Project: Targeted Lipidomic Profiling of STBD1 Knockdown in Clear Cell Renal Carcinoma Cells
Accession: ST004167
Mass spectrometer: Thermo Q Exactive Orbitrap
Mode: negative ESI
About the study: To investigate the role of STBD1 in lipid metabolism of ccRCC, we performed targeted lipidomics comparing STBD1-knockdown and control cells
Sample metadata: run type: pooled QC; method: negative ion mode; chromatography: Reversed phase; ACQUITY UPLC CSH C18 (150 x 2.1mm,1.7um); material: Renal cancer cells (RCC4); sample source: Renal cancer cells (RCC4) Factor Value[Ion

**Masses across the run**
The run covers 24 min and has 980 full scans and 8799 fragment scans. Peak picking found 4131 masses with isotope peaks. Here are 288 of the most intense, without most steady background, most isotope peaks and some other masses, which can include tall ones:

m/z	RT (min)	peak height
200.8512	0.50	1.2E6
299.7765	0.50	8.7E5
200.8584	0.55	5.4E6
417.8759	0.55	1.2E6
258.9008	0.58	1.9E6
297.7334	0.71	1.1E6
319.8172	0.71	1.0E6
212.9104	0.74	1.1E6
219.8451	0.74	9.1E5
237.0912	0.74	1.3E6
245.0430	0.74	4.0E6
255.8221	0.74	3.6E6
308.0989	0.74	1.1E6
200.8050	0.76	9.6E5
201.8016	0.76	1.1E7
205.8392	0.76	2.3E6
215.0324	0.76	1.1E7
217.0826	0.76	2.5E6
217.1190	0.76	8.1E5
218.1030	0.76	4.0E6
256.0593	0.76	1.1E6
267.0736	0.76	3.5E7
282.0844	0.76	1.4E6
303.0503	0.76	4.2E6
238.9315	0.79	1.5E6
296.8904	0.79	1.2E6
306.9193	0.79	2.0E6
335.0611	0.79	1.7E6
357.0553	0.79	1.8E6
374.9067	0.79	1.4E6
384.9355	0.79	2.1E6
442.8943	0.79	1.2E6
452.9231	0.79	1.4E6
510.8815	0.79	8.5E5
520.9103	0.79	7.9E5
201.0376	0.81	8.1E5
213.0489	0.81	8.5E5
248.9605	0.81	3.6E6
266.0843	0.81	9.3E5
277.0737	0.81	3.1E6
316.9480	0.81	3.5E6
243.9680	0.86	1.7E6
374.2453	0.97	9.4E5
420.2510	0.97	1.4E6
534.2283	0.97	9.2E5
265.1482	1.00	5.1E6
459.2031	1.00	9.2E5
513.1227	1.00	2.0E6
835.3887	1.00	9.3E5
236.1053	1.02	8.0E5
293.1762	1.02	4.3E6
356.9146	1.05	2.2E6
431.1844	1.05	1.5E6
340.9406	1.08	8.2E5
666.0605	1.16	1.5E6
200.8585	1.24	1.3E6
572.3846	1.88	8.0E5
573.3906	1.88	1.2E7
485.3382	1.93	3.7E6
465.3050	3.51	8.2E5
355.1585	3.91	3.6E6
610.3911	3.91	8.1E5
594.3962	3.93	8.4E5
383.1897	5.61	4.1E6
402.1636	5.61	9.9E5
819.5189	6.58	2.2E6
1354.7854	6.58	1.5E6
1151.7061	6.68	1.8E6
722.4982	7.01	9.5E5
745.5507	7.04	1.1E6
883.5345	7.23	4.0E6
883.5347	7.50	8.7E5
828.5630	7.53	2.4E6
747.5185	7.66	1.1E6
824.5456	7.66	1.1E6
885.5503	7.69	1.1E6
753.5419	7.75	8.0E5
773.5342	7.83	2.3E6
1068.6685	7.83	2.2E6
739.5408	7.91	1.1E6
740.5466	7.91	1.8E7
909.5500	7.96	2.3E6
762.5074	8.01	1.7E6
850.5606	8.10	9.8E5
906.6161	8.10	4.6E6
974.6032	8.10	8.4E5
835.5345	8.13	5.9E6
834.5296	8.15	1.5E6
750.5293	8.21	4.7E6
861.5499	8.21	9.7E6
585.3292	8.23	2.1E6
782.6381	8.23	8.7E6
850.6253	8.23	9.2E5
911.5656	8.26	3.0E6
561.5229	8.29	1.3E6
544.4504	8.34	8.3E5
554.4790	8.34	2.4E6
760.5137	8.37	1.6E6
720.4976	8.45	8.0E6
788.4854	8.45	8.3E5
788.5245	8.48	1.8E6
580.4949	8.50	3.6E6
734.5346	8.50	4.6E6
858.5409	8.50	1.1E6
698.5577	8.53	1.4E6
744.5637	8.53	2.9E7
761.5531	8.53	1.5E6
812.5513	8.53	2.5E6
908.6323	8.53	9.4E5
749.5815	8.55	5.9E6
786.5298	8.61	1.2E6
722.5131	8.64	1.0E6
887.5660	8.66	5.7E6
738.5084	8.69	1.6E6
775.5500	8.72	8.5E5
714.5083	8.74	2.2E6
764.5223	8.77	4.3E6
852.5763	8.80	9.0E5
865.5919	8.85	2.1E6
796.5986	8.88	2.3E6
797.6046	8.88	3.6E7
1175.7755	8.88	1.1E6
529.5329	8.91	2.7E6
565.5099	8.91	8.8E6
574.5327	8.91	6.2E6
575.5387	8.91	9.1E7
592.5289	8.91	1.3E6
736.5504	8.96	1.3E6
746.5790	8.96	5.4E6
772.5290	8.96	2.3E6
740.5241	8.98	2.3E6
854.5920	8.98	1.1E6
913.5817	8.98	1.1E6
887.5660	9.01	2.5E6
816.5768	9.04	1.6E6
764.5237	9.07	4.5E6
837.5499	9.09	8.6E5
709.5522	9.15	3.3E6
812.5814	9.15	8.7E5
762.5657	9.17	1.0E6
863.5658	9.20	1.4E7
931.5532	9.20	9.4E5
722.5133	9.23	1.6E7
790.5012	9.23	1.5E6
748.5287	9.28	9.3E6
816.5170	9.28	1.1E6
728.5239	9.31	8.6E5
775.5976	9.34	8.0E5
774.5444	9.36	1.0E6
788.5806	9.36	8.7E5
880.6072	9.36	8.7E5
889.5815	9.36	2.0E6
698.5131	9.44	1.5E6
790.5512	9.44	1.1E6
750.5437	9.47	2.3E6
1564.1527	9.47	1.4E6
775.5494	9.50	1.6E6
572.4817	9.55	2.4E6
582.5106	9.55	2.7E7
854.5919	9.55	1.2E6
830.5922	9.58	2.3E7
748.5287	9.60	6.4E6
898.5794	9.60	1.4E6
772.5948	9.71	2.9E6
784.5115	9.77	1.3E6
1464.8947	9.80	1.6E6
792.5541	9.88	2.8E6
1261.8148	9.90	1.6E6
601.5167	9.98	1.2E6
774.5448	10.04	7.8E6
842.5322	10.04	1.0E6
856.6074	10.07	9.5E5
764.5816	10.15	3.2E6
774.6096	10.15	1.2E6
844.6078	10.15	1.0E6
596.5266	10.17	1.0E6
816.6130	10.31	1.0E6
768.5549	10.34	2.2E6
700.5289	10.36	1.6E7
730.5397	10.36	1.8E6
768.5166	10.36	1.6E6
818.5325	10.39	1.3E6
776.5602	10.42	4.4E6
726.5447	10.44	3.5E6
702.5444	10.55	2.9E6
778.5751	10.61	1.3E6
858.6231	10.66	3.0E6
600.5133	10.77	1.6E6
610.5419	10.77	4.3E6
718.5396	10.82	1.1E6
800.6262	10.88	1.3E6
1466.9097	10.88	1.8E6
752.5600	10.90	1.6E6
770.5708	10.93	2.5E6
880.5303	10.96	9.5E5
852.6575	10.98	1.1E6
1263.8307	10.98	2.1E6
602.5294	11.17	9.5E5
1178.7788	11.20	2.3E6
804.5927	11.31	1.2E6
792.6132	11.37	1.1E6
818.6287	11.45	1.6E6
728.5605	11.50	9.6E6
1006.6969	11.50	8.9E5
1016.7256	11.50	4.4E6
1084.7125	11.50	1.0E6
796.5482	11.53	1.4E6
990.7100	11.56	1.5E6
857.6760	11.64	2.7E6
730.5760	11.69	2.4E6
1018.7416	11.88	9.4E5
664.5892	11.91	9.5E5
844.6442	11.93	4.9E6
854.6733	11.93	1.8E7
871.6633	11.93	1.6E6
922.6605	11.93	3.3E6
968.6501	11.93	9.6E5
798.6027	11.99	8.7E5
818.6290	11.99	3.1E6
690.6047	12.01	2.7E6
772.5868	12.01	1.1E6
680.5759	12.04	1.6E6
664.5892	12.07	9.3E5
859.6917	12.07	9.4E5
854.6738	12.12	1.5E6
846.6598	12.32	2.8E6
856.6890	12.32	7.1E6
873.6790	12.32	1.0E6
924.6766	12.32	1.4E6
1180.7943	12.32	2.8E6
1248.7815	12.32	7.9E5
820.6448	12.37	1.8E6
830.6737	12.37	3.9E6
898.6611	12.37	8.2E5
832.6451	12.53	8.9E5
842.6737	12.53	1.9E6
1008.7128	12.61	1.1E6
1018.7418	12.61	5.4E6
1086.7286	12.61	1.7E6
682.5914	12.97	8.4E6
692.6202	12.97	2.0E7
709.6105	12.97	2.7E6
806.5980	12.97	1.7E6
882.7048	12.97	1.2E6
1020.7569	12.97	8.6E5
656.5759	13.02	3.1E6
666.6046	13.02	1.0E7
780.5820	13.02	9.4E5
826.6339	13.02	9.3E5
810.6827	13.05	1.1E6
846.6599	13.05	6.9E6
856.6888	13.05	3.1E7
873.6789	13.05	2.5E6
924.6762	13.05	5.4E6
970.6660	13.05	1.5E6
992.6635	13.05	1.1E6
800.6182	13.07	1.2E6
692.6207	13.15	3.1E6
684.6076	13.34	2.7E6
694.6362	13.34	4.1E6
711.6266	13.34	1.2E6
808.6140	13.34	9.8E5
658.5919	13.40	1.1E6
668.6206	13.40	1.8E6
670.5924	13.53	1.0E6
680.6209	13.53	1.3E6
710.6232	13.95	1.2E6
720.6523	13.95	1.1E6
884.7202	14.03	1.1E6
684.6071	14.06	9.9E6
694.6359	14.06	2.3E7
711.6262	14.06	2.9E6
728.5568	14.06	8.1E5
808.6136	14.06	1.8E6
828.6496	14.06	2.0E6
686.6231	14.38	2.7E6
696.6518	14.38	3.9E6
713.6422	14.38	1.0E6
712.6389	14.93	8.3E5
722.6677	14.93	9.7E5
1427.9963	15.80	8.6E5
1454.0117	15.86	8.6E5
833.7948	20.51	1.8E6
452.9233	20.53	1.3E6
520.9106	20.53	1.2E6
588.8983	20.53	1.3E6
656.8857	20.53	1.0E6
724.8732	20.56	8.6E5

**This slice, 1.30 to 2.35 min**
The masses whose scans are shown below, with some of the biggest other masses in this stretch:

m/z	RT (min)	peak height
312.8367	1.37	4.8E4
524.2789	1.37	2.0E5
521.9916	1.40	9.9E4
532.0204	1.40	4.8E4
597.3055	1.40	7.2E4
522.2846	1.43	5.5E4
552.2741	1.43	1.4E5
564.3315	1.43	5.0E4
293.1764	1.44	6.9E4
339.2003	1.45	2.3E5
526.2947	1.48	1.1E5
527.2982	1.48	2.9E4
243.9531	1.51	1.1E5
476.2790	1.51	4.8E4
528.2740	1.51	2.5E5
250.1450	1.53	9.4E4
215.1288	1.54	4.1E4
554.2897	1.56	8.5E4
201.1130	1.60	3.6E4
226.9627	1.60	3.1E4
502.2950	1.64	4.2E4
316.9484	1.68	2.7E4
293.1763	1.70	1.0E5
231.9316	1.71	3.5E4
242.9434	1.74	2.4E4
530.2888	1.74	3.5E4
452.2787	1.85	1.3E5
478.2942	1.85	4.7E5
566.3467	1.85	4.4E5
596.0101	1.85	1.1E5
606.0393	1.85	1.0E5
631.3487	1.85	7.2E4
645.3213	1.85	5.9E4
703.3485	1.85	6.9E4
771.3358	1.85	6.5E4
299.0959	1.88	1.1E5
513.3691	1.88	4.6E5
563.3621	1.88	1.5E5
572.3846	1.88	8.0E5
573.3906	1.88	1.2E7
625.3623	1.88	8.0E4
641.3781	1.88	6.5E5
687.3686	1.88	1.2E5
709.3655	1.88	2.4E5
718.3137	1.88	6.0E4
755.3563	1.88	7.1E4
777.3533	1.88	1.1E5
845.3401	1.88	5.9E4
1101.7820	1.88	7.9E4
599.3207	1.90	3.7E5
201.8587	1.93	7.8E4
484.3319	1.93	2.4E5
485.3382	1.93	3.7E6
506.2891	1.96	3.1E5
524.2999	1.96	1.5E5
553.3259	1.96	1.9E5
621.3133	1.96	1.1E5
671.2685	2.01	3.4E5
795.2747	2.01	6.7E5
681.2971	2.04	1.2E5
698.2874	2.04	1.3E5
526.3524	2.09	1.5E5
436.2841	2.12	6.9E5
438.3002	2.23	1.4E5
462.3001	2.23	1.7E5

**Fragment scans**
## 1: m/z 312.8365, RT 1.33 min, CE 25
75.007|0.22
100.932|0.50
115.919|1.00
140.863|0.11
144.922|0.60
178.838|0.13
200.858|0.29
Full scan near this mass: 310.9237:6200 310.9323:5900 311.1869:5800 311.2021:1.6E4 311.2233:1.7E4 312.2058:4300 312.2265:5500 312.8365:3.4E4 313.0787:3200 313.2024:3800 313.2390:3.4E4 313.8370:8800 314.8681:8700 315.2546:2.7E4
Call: Reads as inorganic or metal-containing ion. The spectrum may be mixed.

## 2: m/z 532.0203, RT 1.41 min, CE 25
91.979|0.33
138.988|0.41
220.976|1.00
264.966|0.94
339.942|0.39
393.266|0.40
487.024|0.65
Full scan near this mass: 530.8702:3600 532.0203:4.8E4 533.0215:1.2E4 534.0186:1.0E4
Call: Reads as inorganic or metal-containing ion.

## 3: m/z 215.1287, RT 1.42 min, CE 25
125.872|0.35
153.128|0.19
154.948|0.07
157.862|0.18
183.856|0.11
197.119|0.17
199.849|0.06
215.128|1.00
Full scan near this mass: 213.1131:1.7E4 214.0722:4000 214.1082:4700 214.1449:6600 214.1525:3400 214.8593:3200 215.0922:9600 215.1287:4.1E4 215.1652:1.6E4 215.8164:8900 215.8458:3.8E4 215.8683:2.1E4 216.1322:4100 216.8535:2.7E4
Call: Ion C11H19O4-, likely [M-H]- of C11H20O4; structure open.

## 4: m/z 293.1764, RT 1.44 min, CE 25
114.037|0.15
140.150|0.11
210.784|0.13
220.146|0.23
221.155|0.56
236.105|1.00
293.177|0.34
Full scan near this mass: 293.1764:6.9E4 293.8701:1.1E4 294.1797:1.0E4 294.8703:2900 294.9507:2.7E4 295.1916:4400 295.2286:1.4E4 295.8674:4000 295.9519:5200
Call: Ion C17H25O4-, likely [M-H]- of C17H26O4; structure open.
Peak assignments:
- 220.146 C14H20O2-•
- 221.155 C14H21O2- (loss of C3H4O2)
- 236.105 C13H16O4-•
- 293.177 C17H25O4- (precursor)
Ranked candidates for C17H26O4 [M-H]-:
- CC(C)(C)C1=CC(O)(CCC(=O)O)C=C(C(C)(C)C)C1=O (0.36)
- CCOC(=O)C1=CC(O)(C(C)(C)C)C(=O)C(C(C)(C)C)=C1 (0.04)
- (3,5-ditert-butyl-4-hydroxyphenyl) 3-hydroxypropanoate, CC(C)(C)c1cc(OC(=O)CCO)cc(C(C)(C)C)c1O (0.04)
- not listed (0.56)

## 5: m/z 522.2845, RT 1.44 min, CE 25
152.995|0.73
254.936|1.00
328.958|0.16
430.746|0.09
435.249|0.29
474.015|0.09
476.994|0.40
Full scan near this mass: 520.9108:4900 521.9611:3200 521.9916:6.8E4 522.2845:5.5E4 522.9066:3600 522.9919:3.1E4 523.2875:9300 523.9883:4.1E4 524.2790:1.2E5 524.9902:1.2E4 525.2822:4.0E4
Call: Ion formula probably C24H45NO9P-. Much of the strong signal is not assigned to this ion. The spectrum may be mixed.

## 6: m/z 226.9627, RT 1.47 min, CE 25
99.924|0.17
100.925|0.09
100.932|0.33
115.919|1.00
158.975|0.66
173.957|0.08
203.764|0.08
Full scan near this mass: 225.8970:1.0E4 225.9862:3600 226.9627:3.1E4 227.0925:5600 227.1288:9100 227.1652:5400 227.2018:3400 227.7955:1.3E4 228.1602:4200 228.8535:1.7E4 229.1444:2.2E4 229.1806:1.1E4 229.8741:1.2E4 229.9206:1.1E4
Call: Reads as inorganic or metal-containing ion.

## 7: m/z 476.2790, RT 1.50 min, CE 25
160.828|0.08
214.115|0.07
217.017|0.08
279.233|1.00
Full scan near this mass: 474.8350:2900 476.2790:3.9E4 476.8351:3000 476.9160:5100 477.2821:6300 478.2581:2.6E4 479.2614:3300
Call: Likely the lipid LPE 18:2 (C23H44NO7P, [M-H]-).
Peak assignments:
- 279.233 C18H31O2- (loss of C5H12NO5P)

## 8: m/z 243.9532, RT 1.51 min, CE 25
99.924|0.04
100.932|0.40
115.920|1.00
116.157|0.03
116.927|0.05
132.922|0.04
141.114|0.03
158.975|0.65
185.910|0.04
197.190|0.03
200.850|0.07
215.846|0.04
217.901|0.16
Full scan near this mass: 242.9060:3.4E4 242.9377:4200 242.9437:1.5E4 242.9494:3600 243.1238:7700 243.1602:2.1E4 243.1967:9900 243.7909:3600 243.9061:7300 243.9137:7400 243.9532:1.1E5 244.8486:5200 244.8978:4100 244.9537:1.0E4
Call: Reads as inorganic or metal-containing ion.

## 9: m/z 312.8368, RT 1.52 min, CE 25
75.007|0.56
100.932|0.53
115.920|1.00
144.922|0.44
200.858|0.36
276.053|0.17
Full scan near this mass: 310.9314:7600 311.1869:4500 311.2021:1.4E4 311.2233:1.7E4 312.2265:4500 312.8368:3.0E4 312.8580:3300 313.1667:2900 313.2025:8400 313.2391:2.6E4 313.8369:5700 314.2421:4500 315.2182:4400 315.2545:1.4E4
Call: Reads as inorganic or metal-containing ion. The spectrum may be mixed.

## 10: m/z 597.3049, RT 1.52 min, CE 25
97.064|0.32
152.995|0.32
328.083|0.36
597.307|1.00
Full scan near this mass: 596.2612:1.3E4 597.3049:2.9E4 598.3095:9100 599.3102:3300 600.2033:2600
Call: Ion formula probably C27H50O12P-. A better scan would help confirm this.

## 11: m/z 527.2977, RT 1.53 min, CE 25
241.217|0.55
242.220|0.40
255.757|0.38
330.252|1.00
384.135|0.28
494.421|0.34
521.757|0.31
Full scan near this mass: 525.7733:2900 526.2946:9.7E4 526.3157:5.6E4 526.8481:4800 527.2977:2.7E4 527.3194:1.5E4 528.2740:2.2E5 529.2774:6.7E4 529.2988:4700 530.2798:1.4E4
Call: Composition C27H45NO7P-; not identified further. The selected precursor is its M+1 isotope peak.

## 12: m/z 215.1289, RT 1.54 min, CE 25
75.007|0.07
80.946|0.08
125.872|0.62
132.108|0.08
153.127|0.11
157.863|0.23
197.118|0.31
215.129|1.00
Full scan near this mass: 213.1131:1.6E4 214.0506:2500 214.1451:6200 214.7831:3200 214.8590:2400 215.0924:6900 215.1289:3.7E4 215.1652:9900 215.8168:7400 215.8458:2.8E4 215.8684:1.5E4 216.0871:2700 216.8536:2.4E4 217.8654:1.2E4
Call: Ion formula probably C11H19O4-. The call may need more than this one scan.

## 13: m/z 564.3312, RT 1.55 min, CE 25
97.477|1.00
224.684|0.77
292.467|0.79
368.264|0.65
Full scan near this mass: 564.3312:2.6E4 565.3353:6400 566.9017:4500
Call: Ion formula probably C27H51NO9P-. A better scan would help confirm this. Much of the strong signal is not assigned to this ion.

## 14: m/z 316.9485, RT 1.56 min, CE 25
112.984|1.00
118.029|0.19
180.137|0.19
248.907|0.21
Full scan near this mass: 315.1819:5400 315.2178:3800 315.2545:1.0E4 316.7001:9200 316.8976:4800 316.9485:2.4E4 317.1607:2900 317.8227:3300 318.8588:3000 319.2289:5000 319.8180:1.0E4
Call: Reads as inorganic or metal-containing ion.

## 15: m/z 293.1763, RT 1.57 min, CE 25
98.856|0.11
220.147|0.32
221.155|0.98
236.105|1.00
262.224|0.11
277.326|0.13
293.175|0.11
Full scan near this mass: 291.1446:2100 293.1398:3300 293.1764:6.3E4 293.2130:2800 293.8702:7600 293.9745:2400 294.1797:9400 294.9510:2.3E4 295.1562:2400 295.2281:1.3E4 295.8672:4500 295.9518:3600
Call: Ion C17H25O4-, likely [M-H]- of C17H26O4; structure open.
Peak assignments:
- 220.147 C14H20O2-•
- 221.155 C14H21O2- (loss of C3H4O2)
- 236.105 C13H16O4-•
- 293.175 C17H25O4- (precursor)
Ranked candidates for C17H26O4 [M-H]-:
- CC(C)(C)C1=CC(O)(CCC(=O)O)C=C(C(C)(C)C)C1=O (0.36)
- CCOC(=O)C1=CC(O)(C(C)(C)C)C(=O)C(C(C)(C)C)=C1 (0.04)
- (3,5-ditert-butyl-4-hydroxyphenyl) 3-hydroxypropanoate, CC(C)(C)c1cc(OC(=O)CCO)cc(C(C)(C)C)c1O (0.04)
- not listed (0.56)

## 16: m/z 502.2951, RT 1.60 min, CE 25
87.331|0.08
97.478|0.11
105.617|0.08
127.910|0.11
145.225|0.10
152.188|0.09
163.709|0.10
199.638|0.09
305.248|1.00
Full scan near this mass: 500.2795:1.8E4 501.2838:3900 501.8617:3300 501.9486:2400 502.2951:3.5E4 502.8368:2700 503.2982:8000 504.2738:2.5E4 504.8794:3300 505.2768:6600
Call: Tentatively the lipid LPE 20:3 (C25H46NO7P, [M-H]-). A better scan would help confirm this.
Peak assignments:
- 305.248 C20H33O2- (loss of C5H12NO5P)

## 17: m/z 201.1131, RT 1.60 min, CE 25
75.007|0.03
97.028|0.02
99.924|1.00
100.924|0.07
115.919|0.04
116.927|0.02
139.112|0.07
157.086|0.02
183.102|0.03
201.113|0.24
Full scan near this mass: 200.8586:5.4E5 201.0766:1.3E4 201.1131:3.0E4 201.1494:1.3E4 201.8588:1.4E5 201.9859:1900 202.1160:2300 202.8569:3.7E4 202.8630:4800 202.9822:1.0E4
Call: Ion formula probably C10H17O4-. This ion alone may not settle the call. The spectrum may be mixed.

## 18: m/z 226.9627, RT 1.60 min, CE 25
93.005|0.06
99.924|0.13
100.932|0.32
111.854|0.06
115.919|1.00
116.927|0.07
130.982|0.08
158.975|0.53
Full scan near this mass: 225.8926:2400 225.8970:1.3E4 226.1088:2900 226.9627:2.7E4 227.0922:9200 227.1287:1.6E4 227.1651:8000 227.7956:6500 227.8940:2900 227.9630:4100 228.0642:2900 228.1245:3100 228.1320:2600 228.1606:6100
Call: Reads as inorganic or metal-containing ion. The spectrum may be mixed.

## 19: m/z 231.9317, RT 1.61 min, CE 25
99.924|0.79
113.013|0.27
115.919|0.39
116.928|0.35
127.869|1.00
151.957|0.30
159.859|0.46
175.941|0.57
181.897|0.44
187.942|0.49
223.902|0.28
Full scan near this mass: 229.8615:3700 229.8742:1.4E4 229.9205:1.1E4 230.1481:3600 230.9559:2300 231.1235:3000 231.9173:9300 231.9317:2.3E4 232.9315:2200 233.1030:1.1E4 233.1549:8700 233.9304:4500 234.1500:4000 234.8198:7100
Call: Reads as inorganic or metal-containing ion.

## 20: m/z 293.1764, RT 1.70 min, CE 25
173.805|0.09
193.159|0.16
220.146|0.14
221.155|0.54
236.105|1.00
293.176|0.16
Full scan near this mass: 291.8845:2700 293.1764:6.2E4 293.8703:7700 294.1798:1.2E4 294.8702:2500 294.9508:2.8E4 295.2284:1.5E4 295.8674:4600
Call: Ion C17H25O4-, likely [M-H]- of C17H26O4; structure open.
Peak assignments:
- 193.159 C13H21O- (loss of C4H4O3)
- 220.146 C14H20O2-•
- 221.155 C14H21O2- (loss of C3H4O2)
- 236.105 C13H16O4-•
- 293.176 C17H25O4- (precursor)
Ranked candidates for C17H26O4 [M-H]-:
- CC(C)(C)C1=CC(O)(CCC(=O)O)C=C(C(C)(C)C)C1=O (0.05)
- CCOC(=O)C1=CC(O)(C(C)(C)C)C(=O)C(C(C)(C)C)=C1 (0.04)
- CCOC(=O)c1cc(O)c(C(C)(C)C)c(C(C)(C)C)c1O (in silico) (0.04)
- not listed (0.87)

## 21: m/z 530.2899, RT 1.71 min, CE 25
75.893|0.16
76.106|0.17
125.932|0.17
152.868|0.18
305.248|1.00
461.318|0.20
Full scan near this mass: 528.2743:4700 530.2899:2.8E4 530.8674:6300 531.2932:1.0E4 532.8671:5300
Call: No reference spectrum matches. Ranked ion formulas (unconfirmed): C26H45NO8P-, score 0.17.

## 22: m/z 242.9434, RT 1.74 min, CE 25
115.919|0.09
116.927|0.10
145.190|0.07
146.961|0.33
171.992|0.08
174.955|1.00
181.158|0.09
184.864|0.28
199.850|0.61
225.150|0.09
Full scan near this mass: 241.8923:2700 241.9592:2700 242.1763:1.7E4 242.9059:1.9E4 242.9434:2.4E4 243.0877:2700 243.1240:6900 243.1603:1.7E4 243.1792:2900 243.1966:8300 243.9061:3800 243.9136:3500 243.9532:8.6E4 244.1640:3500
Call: Reads as inorganic or metal-containing ion. The spectrum may be mixed.

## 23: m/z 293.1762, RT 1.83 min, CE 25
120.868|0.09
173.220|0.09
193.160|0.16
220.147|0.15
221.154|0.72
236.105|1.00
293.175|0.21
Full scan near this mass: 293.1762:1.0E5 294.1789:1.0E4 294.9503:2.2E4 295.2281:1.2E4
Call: Composition C17H25O4-; not identified further.
Peak assignments:
- 193.160 C13H21O- (loss of C4H4O3)
- 220.147 C14H20O2-•
- 221.154 C14H21O2- (loss of C3H4O2)
- 236.105 C13H16O4-•
- 293.175 C17H25O4- (precursor)

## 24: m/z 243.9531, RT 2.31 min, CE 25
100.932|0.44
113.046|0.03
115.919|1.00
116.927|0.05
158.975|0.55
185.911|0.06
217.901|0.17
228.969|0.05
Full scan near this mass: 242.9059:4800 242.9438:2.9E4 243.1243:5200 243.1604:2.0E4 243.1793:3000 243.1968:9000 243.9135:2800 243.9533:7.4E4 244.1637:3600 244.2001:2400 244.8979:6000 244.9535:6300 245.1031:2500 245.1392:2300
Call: Reads as inorganic or metal-containing ion.

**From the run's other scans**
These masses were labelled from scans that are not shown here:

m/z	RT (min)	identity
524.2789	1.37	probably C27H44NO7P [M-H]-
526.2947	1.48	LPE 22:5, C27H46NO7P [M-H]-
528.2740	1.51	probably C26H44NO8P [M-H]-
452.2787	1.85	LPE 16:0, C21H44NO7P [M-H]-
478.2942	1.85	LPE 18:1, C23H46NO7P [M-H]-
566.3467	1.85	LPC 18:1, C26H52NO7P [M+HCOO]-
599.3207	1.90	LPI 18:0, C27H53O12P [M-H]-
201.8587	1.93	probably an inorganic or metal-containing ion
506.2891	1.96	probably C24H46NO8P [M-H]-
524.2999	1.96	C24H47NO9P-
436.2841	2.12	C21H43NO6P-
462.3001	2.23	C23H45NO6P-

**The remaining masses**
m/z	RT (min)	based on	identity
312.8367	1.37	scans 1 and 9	probably an inorganic or metal-containing ion
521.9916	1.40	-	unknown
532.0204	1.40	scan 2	probably an inorganic or metal-containing ion
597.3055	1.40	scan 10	tentatively C27H50O12P-
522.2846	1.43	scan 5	tentatively C24H45NO9P- (the spectrum may be mixed)
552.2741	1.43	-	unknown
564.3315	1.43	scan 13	tentatively C27H51NO9P- (the spectrum may be mixed)
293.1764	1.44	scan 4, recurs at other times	probably C17H26O4 [M-H]- (perhaps background, or a peak's tail)
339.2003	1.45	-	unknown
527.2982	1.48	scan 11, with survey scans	probably an isotope peak of 526.2947
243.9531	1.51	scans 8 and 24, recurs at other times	probably an inorganic or metal-containing ion (perhaps background, or a peak's tail)
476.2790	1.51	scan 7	likely LPE 18:2, C23H44NO7P [M-H]-
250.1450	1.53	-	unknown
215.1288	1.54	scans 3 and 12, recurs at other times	probably C11H20O4 [M-H]- (perhaps background, or a peak's tail)
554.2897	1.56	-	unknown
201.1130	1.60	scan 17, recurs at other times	tentatively C10H17O4- (the spectrum may be mixed) (perhaps background, or a peak's tail)
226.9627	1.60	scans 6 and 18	probably an inorganic or metal-containing ion
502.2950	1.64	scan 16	tentatively LPE 20:3, C25H46NO7P [M-H]-
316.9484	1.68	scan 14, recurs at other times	probably an inorganic or metal-containing ion (perhaps background, or a peak's tail)
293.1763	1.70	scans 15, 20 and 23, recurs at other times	probably C17H26O4 [M-H]- (perhaps background, or a peak's tail)
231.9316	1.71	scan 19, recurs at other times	probably an inorganic or metal-containing ion (perhaps background, or a peak's tail)
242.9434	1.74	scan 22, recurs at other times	probably an inorganic or metal-containing ion (perhaps background, or a peak's tail)
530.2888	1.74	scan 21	unknown
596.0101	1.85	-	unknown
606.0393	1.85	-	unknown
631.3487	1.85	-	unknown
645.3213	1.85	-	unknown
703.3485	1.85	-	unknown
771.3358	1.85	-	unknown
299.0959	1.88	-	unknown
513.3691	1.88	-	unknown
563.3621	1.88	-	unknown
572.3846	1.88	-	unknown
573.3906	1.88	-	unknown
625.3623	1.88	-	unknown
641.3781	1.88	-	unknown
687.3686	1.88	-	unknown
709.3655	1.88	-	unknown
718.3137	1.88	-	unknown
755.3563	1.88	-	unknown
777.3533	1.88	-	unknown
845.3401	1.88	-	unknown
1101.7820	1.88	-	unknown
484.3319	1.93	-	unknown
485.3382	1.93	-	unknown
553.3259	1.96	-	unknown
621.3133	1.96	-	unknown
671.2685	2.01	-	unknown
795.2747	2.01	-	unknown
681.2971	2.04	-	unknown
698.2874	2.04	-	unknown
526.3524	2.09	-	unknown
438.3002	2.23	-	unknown